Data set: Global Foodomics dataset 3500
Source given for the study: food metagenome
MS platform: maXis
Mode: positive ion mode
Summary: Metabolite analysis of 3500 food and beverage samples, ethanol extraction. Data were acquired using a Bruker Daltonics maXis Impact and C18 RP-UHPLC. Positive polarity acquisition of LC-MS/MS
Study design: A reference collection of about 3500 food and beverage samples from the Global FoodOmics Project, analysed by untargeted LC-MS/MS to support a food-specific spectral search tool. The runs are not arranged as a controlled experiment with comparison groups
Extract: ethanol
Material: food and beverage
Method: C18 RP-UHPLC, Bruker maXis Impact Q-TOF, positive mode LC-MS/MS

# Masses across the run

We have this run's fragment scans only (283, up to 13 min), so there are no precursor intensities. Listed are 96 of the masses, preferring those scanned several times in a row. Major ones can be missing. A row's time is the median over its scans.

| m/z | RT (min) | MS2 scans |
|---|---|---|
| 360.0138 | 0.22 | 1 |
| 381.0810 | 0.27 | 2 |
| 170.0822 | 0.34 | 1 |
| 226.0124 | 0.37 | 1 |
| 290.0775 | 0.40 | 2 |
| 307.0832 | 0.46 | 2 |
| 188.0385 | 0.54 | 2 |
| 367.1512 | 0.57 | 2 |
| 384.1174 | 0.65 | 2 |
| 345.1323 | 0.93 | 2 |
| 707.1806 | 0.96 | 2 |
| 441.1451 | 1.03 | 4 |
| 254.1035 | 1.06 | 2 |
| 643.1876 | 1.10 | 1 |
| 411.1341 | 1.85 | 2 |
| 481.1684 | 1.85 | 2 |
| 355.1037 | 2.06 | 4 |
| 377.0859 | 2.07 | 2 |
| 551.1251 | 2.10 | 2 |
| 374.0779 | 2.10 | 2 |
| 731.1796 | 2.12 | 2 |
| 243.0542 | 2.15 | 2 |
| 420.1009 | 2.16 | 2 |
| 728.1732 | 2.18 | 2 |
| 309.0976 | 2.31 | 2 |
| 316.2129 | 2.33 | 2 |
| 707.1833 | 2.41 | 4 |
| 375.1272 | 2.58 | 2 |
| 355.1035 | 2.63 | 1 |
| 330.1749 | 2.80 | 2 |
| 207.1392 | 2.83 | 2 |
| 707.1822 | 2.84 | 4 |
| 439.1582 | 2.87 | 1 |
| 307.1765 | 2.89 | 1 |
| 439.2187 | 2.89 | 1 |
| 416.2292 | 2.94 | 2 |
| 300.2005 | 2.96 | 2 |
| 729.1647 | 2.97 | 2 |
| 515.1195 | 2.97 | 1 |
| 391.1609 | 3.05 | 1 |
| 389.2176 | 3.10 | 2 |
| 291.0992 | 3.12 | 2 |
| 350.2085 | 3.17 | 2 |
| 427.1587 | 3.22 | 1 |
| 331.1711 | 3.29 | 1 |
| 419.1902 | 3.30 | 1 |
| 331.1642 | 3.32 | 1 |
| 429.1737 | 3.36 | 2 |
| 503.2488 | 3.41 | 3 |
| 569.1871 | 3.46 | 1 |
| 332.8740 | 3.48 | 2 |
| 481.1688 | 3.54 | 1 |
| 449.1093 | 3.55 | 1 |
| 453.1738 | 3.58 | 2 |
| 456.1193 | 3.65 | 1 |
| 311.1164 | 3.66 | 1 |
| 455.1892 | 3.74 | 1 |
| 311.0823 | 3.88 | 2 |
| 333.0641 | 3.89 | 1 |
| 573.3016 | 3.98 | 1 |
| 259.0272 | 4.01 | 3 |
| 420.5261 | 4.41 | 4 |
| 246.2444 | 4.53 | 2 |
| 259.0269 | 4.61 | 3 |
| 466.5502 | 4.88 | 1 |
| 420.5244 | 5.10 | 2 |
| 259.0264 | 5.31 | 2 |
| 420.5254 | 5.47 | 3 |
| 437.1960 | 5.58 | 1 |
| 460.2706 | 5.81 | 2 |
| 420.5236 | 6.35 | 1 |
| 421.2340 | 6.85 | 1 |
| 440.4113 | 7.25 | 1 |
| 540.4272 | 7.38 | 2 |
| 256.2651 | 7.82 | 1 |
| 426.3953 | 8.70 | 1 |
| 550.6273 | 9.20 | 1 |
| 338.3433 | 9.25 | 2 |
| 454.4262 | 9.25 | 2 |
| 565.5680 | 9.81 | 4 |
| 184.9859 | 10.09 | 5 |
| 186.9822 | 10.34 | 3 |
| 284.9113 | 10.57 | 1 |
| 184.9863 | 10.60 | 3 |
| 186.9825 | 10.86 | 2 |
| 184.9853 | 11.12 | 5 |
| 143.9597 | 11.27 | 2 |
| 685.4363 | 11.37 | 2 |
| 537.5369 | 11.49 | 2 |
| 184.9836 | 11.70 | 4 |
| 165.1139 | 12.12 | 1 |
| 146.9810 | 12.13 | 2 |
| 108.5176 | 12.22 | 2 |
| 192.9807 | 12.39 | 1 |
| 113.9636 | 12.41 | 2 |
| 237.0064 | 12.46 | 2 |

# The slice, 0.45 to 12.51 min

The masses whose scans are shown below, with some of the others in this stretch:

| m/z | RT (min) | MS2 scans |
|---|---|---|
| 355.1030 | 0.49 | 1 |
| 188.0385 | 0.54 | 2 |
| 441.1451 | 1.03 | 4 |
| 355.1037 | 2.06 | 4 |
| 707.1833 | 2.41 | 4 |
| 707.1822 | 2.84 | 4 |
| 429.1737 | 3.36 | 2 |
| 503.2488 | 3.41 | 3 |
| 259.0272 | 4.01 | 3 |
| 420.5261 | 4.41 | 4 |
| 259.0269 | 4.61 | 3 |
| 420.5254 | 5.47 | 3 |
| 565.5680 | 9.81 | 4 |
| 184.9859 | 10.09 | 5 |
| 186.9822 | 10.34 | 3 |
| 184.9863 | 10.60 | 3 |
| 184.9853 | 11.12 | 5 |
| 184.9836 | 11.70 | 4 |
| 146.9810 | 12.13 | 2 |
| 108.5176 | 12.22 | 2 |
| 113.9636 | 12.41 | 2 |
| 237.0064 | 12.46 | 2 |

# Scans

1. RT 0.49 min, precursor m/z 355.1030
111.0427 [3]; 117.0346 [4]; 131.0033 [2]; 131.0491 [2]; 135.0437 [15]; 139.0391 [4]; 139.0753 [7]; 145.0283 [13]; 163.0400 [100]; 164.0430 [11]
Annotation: Putatively Chlorogenic Acid (C16H18O9, [M+H]+): OC1CC(O)(C(=O)O)CC(OC(=O)C=Cc2ccc(O)c(O)c2)C1O The spectrum does not separate it from Cryptochlorogenic acid (O=C(C=Cc1ccc(O)c(O)c1)OC1C(O)CC(O)(C(=O)O)CC1O).
Peaks: 163.0400 C9H7O3+; 145.0283 C9H5O2+; 135.0437 C8H7O2+; 117.0346 C8H5O+

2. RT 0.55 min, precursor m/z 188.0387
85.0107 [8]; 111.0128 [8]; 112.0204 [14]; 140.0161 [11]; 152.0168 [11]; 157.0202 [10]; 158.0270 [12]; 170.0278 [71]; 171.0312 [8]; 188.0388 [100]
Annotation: Ion C7H10NO3S+, likely [M+H]+ of C7H9NO3S; structure open.
Structure candidates for C7H9NO3S [M+H]+, most likely first: 5-(2-hydroxyethyl)-4-methyl-1,3-thiazole-2-carboxylic acid, Cc1nc(C(=O)O)sc1CCO: 18%; Nc1sc(CCO)cc1C(=O)O (in silico): 3%; none of these: 79%
Peaks: 188.0388 precursor; 170.0278 C7H8NO2S+ loss of H2O; 158.0270 C6H8NO2S+ loss of CH2O; 157.0202 C6H7NO2S+•; 152.0168 C7H6NOS+ loss of 2 H2O; 140.0161 C6H6NOS+ loss of CH4O2; 85.0107 C4H5S+

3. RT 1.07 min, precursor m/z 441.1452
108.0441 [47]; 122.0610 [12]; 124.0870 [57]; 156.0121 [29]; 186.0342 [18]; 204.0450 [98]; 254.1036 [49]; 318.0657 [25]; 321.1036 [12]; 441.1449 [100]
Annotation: The ion is C18H25N4O7S+. Class: Benzene and substituted derivatives.
Peaks: 441.1449 precursor; 318.0657 C12H16NO7S+; 254.1036 C12H16NO5+; 156.0121 C6H6NO2S+; 124.0870 C6H10N3+; 122.0610 C7H8NO+; 108.0441 C6H6NO+

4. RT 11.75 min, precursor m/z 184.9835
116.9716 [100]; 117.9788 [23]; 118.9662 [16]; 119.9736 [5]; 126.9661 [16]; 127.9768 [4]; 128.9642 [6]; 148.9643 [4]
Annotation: Reads as inorganic or metal-containing ion.

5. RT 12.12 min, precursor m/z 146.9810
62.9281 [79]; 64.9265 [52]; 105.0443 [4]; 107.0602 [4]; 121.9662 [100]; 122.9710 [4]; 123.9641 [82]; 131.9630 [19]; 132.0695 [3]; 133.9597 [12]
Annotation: Reads as inorganic or metal-containing ion.

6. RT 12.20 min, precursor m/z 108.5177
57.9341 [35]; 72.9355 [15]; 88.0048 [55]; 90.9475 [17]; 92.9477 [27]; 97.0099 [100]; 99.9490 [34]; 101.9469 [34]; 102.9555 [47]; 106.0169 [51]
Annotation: Reads as inorganic or metal-containing ion. A better scan would help confirm this.

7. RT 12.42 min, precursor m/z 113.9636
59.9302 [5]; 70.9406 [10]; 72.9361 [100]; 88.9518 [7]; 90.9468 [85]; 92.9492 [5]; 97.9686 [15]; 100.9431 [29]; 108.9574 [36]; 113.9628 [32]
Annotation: Reads as inorganic or metal-containing ion.

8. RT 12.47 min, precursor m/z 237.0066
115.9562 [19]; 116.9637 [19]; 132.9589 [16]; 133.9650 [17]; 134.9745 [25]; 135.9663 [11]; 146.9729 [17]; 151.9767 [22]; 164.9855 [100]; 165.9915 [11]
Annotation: Reads as inorganic or metal-containing ion.

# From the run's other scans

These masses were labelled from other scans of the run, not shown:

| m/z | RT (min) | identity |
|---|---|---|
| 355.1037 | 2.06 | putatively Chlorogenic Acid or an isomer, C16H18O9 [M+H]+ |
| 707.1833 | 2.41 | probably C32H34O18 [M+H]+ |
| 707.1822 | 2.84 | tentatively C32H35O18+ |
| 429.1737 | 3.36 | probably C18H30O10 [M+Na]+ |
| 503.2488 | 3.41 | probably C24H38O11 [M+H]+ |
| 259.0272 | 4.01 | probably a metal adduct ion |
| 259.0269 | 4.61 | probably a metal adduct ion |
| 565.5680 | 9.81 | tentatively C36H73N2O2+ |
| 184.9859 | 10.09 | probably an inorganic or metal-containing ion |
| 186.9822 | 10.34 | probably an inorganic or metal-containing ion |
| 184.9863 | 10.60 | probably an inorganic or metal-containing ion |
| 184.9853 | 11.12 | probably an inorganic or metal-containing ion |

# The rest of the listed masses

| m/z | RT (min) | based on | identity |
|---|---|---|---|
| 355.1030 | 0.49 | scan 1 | putatively Chlorogenic Acid or an isomer, C16H18O9 [M+H]+ |
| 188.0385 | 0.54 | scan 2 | probably C7H9NO3S [M+H]+ |
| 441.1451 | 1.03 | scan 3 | C18H25N4O7S+ |
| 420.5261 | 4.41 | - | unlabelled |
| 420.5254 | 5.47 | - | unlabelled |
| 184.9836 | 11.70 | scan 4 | probably an inorganic or metal-containing ion |
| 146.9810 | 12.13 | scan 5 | probably an inorganic or metal-containing ion |
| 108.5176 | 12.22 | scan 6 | probably an inorganic or metal-containing ion |
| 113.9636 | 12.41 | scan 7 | probably an inorganic or metal-containing ion |
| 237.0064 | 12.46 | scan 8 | probably an inorganic or metal-containing ion |